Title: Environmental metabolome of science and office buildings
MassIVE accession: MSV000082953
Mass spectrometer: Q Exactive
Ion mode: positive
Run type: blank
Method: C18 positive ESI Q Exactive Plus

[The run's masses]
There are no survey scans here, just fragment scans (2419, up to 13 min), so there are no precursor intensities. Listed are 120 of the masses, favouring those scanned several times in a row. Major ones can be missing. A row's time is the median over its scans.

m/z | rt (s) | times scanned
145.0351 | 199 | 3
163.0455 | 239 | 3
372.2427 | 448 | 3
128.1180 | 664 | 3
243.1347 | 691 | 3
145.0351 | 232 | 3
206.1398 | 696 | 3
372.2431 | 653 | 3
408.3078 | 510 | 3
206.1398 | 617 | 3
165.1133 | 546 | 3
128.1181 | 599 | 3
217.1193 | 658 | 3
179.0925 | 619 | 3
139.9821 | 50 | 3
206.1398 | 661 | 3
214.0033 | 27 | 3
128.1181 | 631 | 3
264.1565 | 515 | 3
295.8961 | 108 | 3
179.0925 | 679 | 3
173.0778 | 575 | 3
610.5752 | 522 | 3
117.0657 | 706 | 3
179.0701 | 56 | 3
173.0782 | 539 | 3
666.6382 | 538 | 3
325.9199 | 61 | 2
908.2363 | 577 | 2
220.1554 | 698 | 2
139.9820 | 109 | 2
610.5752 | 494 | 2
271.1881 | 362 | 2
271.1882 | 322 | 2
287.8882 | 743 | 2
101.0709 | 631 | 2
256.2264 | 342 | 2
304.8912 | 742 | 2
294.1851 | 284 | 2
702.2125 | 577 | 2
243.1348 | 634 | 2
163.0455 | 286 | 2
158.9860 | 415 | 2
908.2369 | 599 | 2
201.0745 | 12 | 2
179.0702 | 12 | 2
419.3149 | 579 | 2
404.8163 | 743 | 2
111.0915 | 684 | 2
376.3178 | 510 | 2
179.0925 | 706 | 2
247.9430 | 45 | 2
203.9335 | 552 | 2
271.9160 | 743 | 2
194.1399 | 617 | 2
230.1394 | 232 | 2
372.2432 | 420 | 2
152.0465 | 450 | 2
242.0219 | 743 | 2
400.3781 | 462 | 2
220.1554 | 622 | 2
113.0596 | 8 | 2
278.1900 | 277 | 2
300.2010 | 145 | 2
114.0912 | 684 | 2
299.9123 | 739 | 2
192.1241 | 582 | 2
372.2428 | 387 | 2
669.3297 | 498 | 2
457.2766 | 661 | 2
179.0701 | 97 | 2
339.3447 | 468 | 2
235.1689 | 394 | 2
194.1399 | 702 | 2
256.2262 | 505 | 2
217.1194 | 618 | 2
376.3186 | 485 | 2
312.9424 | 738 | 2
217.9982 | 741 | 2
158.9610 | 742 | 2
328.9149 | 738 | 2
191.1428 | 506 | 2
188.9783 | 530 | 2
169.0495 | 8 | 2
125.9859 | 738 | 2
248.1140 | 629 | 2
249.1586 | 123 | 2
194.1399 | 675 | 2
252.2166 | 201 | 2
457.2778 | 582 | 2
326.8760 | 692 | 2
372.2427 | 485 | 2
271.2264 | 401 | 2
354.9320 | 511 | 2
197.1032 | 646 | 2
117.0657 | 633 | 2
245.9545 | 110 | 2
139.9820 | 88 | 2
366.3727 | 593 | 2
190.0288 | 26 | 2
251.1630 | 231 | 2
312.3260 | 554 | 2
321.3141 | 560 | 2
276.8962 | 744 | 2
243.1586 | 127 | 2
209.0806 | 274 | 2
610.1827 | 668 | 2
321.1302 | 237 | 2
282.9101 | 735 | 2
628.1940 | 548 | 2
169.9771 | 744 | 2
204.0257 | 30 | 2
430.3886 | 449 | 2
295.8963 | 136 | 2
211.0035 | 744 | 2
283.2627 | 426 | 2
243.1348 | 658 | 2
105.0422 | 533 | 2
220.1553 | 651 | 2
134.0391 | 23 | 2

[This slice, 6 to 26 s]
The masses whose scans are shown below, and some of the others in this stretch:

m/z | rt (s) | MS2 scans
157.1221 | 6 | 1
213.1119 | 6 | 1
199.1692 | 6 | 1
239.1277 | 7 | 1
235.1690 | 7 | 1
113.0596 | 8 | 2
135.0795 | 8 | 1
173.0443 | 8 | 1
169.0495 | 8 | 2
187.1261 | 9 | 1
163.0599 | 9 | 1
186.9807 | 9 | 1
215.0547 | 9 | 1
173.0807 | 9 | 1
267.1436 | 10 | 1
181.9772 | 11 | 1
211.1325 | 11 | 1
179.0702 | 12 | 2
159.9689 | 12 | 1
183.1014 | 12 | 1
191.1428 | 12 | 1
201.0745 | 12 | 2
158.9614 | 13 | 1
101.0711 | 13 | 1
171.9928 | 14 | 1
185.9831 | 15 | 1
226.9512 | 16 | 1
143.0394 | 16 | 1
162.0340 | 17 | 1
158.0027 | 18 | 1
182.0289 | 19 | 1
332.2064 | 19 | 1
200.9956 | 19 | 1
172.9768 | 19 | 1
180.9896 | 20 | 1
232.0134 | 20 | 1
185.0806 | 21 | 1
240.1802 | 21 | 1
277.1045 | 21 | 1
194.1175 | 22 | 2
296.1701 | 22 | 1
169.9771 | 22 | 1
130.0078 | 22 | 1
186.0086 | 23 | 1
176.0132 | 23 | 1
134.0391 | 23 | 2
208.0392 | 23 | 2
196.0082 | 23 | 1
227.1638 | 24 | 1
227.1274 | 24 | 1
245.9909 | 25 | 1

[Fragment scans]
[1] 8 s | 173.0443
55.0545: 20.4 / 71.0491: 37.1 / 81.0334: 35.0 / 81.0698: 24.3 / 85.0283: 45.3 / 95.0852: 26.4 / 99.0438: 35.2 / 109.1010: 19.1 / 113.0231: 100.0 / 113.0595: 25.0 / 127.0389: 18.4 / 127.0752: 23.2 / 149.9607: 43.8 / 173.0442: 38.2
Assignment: Best ion formula, uncertain: C7H9O5+.
Peak assignments:
  m/z 55.0545 C4H7+
  m/z 71.0491 C4H7O+
  m/z 81.0334 C5H5O+
  m/z 85.0283 C4H5O2+
  m/z 99.0438 C5H7O2+
  m/z 113.0231 C5H5O3+
  m/z 127.0389 C6H7O3+
  m/z 173.0442 C7H9O5+ (precursor)

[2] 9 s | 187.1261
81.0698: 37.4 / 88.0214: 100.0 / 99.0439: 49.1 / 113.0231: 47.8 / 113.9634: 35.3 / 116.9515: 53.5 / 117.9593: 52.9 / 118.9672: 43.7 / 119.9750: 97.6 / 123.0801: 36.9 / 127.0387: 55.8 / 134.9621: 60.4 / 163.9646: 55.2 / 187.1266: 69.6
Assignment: Likely inorganic or metal-containing ion. A better scan would help confirm this.

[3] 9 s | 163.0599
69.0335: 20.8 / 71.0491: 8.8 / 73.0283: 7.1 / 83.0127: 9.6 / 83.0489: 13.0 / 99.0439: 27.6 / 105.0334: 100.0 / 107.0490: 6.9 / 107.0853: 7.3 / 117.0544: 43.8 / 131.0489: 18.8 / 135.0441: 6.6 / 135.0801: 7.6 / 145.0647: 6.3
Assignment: Ion formula C6H11O5+; adduct and structure open.

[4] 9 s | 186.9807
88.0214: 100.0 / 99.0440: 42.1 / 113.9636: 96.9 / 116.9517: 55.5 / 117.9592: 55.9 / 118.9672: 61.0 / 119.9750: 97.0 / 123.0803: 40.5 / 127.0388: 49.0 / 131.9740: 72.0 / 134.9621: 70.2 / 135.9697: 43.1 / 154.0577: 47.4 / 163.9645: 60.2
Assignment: Likely inorganic or metal-containing ion. A better scan would help confirm this.

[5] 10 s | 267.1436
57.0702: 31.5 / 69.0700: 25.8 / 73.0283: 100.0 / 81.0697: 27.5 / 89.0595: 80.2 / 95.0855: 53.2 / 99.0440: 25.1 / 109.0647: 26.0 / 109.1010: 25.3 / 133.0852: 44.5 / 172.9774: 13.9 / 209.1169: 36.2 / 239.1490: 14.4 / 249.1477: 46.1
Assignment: Ion C11H23O7+, likely [M+H]+ of C11H22O7; structure open.
Peak assignments:
  m/z 57.0702 C4H9+
  m/z 69.0700 C5H9+
  m/z 73.0283 C3H5O2+
  m/z 81.0697 C6H9+
  m/z 89.0595 C4H9O2+
  m/z 95.0855 C7H11+
  m/z 99.0440 C5H7O2+
  m/z 109.0647 C7H9O+
  m/z 109.1010 C8H13+
  m/z 133.0852 C6H13O3+
  m/z 239.1490 C10H23O6+
Structure candidates for C11H22O7 [M+H]+, most likely first:
  O=COCCOCCOCCOCCOCCO (in silico) 0.20
  not listed 0.80

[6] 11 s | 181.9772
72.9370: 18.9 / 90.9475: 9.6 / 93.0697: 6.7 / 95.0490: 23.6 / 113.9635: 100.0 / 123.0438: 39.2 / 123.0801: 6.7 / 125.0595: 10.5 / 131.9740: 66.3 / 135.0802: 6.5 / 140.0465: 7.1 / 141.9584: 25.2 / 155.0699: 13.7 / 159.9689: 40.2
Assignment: Likely iron adduct ion: FeC5H6N2O2+.

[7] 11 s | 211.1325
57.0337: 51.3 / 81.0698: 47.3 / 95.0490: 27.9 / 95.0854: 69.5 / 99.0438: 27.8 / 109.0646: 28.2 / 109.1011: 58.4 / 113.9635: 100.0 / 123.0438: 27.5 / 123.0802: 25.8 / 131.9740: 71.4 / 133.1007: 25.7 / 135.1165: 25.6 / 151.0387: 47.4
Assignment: Ion C12H19O3+, likely [M+H]+ of C12H18O3; structure open.
Peak assignments:
  m/z 57.0337 C3H5O+
  m/z 81.0698 C6H9+
  m/z 95.0490 C6H7O+
  m/z 95.0854 C7H11+
  m/z 99.0438 C5H7O2+
  m/z 109.0646 C7H9O+
  m/z 109.1011 C8H13+
  m/z 123.0438 C7H7O2+
  m/z 123.0802 C8H11O+
  m/z 133.1007 C10H13+
  m/z 135.1165 C10H15+

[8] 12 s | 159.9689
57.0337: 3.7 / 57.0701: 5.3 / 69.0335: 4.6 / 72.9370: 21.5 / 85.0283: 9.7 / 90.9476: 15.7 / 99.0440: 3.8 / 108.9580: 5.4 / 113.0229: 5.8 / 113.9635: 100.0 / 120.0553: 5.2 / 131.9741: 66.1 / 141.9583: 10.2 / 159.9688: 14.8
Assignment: Likely iron adduct ion: FeC3H6NO3+.

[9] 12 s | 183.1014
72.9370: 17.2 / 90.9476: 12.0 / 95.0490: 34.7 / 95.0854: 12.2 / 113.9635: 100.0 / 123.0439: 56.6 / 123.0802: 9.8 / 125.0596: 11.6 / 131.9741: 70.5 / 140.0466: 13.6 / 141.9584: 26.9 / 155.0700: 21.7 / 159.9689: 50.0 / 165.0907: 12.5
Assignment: Ion C10H15O3+, likely [M+H]+ of C10H14O3; structure open. Much of the strong signal is not assigned to this ion.

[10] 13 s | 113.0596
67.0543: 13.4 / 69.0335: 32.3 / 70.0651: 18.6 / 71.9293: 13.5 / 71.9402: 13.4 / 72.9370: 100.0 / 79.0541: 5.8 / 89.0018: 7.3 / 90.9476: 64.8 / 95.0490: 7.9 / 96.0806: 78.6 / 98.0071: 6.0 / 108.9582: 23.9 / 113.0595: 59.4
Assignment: Losses from the precursor: CH2O2 to 67.0543. Low-mass fragments fit 95.0490 C6H7O+, 79.0541 C6H7+, 69.0335 C4H5O+, 67.0543 C5H7+. No formula scored well. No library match.

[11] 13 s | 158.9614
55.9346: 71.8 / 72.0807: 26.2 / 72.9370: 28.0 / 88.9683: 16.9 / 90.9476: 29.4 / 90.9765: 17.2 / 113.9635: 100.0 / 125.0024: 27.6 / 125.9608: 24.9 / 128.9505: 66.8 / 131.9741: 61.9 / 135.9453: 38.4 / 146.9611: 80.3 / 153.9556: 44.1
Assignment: Likely salt cluster ion.

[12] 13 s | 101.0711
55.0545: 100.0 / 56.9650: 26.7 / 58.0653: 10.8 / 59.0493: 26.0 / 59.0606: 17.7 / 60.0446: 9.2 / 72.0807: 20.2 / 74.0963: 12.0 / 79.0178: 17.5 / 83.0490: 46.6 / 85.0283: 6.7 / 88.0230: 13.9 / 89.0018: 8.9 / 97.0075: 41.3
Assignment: Ion C4H9N2O+, likely [M+H]+ of C4H8N2O; structure open.

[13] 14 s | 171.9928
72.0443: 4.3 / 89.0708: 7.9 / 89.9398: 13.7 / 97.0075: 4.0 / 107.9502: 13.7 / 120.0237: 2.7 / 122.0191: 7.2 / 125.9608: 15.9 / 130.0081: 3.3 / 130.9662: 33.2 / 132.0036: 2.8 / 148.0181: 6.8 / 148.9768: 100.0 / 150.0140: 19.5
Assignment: Likely inorganic or metal-containing ion.

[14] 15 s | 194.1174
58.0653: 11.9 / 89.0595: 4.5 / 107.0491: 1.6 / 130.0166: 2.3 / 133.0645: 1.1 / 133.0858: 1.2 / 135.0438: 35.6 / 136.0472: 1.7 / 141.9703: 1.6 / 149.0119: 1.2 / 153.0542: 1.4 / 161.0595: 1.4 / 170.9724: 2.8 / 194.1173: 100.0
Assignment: Tentatively (4-carboxyphenyl)methyl-trimethylazanium, C[N+](C)(C)Cc1ccc(C(=O)O)cc1 or a related isomer (C11H16NO2, [M]+).
Peak assignments:
  m/z 58.0653 C3H8N+
  m/z 107.0491 C7H7O+
  m/z 135.0438 C8H7O2+
  m/z 194.1173 C11H16NO2+ (precursor)
Structure candidates for C11H16NO2 [M]+, most likely first:
  (4-carboxyphenyl)methyl-trimethylazanium, C[N+](C)(C)Cc1ccc(C(=O)O)cc1 0.33
  (3-carboxyphenyl)methyl-trimethylazanium, C[N+](C)(C)Cc1cccc(C(=O)O)c1 0.06
  not listed 0.61

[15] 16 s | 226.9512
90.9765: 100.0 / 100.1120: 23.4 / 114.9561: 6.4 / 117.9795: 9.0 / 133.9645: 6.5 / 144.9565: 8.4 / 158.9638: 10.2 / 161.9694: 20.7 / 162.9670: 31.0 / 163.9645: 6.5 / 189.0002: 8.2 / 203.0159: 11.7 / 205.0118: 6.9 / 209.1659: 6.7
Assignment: Likely salt cluster ion.

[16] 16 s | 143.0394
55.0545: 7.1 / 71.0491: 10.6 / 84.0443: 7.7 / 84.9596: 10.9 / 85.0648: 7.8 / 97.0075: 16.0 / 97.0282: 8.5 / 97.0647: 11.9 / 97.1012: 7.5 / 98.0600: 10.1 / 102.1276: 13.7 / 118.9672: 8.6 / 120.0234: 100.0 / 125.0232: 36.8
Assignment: Low-mass fragments fit 98.0600 C5H8NO+, 97.0647 C6H9O+, 84.0443 C4H6NO+, 71.0491 C4H7O+. No formula scored well. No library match.

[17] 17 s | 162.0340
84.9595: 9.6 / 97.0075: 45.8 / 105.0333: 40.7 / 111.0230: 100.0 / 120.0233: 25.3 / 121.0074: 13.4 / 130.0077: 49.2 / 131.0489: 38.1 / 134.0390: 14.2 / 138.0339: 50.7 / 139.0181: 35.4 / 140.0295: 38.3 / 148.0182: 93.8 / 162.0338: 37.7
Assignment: Losses from the precursor: CO to 134.0390, CH4O to 130.0077, C2H2O to 120.0233. No formula scored well. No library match.

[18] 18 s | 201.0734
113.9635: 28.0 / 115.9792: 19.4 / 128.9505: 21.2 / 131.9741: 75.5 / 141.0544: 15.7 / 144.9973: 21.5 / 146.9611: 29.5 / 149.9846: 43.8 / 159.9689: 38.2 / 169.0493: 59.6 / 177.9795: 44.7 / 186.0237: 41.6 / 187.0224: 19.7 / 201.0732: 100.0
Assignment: Best ion formula, uncertain: C7H14NaO5+. The call may need more than this one scan. Much of the strong signal is not assigned to this ion.

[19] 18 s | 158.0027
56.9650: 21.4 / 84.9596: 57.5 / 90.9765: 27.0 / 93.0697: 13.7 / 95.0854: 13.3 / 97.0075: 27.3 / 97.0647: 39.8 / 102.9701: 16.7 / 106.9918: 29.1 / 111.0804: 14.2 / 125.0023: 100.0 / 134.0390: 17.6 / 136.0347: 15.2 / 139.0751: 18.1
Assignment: No formula scored well. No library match.

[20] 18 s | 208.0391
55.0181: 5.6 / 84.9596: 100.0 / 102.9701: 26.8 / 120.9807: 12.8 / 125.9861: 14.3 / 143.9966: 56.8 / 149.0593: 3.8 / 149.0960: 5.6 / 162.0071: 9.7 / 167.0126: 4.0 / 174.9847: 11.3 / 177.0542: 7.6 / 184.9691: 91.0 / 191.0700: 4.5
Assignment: Likely calcium adduct ion: CaC7H10N3O2+. A better scan would help confirm this.

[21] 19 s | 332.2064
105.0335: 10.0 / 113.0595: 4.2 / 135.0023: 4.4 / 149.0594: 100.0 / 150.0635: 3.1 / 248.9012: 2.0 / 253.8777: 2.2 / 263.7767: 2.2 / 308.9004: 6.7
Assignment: Best ion formula, uncertain: C16H30NO6+. The call may need more than this one scan.
Peak assignments:
  m/z 105.0335 C7H5O+
  m/z 113.0595 C6H9O2+
  m/z 149.0594 C9H9O2+

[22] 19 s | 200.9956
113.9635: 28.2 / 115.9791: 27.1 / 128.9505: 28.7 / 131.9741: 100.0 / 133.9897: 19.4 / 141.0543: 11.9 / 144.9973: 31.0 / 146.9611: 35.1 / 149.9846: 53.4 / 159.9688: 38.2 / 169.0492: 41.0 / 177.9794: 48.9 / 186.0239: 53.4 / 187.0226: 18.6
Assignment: Likely iron adduct ion: FeC5H9N2O3+.

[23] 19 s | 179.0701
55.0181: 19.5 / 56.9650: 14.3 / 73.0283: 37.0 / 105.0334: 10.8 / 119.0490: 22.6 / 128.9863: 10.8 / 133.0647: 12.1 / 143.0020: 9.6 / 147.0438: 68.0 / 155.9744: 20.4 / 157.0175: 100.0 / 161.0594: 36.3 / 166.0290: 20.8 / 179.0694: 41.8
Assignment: Ion C10H11O3+, likely [M+H]+ of C10H10O3; structure open.
Peak assignments:
  m/z 55.0181 C3H3O+
  m/z 73.0283 C3H5O2+
  m/z 105.0334 C7H5O+
  m/z 119.0490 C8H7O+
  m/z 133.0647 C9H9O+
  m/z 147.0438 C9H7O2+
  m/z 161.0594 C10H9O2+
  m/z 179.0694 C10H11O3+ (precursor)
Structure candidates for C10H10O3 [M+H]+, most likely first:
  Methyl 4-hydroxycinnamate, COC(=O)C=Cc1ccc(O)cc1 0.15
  Coniferyl aldehyde, COc1cc(C=CC=O)ccc1O 0.14
  3-(3-hydroxy-4-methoxyphenyl)prop-2-enal, COc1ccc(C=CC=O)cc1O 0.03
  not listed 0.68

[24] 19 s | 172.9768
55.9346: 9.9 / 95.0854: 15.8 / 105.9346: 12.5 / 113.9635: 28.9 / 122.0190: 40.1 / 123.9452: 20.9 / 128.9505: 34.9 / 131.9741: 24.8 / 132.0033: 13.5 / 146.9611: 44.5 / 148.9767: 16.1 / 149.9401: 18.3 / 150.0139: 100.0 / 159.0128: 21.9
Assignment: Likely inorganic or metal-containing ion.

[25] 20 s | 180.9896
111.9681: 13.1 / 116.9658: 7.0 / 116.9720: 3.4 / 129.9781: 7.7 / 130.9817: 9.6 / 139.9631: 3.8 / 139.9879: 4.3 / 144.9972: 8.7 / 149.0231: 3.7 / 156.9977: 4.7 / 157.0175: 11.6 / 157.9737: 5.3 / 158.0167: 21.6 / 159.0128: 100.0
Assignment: Likely inorganic or metal-containing ion. A better scan would help confirm this.

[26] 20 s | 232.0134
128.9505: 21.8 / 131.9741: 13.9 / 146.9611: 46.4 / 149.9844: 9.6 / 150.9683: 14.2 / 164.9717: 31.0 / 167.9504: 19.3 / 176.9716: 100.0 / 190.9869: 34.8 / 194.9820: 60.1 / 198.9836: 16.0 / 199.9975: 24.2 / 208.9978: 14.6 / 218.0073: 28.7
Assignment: Likely inorganic or metal-containing ion.

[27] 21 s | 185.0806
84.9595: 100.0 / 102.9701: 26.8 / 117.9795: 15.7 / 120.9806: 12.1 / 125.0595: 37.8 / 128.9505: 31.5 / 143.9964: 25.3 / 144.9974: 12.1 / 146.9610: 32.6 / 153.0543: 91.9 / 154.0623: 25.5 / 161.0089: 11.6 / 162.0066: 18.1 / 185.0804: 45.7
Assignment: Ion formula C9H13O4+; adduct and structure open. A better scan would help confirm this. Much of the strong signal is not assigned to this ion.

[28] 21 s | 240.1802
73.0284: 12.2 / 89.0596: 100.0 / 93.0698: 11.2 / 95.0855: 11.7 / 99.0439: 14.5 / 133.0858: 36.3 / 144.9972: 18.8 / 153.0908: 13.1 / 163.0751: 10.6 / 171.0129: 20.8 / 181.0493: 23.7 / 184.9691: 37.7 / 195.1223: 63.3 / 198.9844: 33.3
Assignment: Ion C10H26NO5+, likely [M+NH4]+ of C10H22O5; structure open. A better scan would help confirm this.
Peak assignments:
  m/z 73.0284 C3H5O2+
  m/z 89.0596 C4H9O2+
  m/z 93.0698 C7H9+
  m/z 95.0855 C7H11+
  m/z 99.0439 C5H7O2+
  m/z 195.1223 C8H19O5+
Structure candidates for C10H22O5 [M+NH4]+, most likely first:
  3,6,9,12-Tetraoxatetradecan-1-ol, CCOCCOCCOCCOCCO 0.15
  not listed 0.85

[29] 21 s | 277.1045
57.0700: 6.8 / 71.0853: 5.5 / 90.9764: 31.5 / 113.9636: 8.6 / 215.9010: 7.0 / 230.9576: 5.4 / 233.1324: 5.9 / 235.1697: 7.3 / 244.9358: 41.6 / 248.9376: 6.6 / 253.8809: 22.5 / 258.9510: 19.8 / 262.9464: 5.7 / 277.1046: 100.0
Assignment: Best ion formula, uncertain: C10H22KO6+. Another ion of the same compound would help confirm this.

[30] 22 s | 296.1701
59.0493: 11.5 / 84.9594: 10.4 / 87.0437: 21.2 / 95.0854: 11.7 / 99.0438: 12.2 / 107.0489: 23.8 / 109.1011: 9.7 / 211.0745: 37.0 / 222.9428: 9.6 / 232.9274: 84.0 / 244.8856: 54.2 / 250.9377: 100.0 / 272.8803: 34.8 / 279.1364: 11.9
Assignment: Best ion formula, uncertain: C12H26NO7+. The call may need more than this one scan. Much of the strong signal is not assigned to this ion.

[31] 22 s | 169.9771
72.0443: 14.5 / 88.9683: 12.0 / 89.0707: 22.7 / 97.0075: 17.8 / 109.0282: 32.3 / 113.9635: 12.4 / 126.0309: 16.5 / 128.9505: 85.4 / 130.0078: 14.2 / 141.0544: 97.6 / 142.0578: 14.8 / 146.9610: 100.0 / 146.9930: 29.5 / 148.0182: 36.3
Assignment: Likely iron adduct ion: FeC4H6N2O2+. A better scan would help confirm this.

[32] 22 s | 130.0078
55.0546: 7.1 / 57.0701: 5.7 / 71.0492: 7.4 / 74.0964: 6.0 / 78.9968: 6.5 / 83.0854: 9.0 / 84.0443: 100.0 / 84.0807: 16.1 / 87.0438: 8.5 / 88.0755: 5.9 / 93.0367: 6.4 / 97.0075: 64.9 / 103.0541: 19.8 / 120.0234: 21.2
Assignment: No formula scored well. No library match.

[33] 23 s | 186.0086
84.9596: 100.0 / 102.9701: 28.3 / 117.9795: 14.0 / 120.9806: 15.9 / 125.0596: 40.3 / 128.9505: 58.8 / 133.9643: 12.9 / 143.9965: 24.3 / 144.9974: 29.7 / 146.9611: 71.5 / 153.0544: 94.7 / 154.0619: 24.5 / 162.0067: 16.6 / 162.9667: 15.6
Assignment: Likely inorganic or metal-containing ion. A better scan would help confirm this.

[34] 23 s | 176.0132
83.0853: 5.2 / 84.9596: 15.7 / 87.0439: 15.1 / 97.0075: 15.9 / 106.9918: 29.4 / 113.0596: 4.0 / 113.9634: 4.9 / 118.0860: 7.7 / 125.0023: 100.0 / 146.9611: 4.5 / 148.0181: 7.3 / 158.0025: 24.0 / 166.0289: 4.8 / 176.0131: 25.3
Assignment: Losses from the precursor: H2O to 158.0025. Formula candidates: C7H7NNaOS+, score 0.08. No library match.

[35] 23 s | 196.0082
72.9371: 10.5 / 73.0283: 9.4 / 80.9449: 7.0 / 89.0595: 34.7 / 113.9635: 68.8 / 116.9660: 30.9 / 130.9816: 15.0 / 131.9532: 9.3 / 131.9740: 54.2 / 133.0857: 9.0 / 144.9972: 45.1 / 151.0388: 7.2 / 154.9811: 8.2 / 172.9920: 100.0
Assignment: Likely inorganic or metal-containing ion.

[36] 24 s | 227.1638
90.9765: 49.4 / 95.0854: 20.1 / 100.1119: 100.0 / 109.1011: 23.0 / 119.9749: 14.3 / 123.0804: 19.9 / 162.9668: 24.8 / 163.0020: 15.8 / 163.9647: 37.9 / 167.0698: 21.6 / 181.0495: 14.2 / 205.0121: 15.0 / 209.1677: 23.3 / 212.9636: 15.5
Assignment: Ion C13H23O3+, likely [M+H]+ of C13H22O3; structure open. Much of the strong signal is not assigned to this ion.

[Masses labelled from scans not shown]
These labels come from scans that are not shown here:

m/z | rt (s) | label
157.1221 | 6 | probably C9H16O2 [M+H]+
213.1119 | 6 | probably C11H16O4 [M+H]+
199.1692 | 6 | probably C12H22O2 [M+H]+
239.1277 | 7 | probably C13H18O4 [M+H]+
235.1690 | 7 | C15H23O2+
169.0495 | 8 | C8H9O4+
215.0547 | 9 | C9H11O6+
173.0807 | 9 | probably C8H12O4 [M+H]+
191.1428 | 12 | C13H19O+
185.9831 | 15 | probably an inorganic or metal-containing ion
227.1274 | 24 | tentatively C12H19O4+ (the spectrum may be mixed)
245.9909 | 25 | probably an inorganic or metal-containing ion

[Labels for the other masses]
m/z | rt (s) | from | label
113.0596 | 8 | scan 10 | unknown
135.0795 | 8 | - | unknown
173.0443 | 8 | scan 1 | tentatively C7H9O5+
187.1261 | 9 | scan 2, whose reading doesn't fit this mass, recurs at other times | unknown (perhaps background, or a peak's tail)
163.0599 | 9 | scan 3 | probably C6H11O5+
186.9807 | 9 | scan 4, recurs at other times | probably an inorganic or metal-containing ion (perhaps background, or a peak's tail)
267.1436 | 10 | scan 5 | probably C11H22O7 [M+H]+
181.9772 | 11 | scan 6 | probably an iron adduct ion
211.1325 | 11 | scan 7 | probably C12H18O3 [M+H]+
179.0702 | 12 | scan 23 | probably C10H10O3 [M+H]+
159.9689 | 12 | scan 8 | probably an iron adduct ion
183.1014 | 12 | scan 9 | probably C10H14O3 [M+H]+ (the spectrum may be mixed)
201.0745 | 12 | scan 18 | tentatively C7H14NaO5+ (the spectrum may be mixed)
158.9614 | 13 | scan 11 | probably a salt cluster ion
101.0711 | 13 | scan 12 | probably C4H8N2O [M+H]+
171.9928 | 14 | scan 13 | probably an inorganic or metal-containing ion
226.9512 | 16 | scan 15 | probably a salt cluster ion
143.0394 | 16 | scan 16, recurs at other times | unknown (perhaps background, or a peak's tail)
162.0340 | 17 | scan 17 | unknown
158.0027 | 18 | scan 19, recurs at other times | unknown (perhaps background, or a peak's tail)
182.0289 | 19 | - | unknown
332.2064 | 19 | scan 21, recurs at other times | tentatively C16H30NO6+ (perhaps background, or a peak's tail)
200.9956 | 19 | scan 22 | probably an iron adduct ion
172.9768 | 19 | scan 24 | probably an inorganic or metal-containing ion
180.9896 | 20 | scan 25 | probably an inorganic or metal-containing ion
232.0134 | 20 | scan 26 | probably an inorganic or metal-containing ion
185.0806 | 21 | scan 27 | probably C9H13O4+ (the spectrum may be mixed)
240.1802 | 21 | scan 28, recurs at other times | probably C10H22O5 [M+NH4]+ (perhaps background, or a peak's tail)
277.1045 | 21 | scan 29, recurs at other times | tentatively C10H22KO6+ (perhaps background, or a peak's tail)
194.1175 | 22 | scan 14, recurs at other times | tentatively (4-carboxyphenyl)methyl-trimethylazanium or an isomer, C11H16NO2 [M]+, usually a lab contaminant (perhaps background, or a peak's tail)
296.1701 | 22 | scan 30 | tentatively C12H26NO7+ (the spectrum may be mixed)
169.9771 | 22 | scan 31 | probably an iron adduct ion
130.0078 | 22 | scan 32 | unknown
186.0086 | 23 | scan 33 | probably an inorganic or metal-containing ion
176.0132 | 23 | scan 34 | unknown
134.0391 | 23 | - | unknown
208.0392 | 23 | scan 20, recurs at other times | probably a calcium adduct ion (perhaps background, or a peak's tail)
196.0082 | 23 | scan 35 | probably an inorganic or metal-containing ion
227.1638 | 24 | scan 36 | probably C13H22O3 [M+H]+ (the spectrum may be mixed)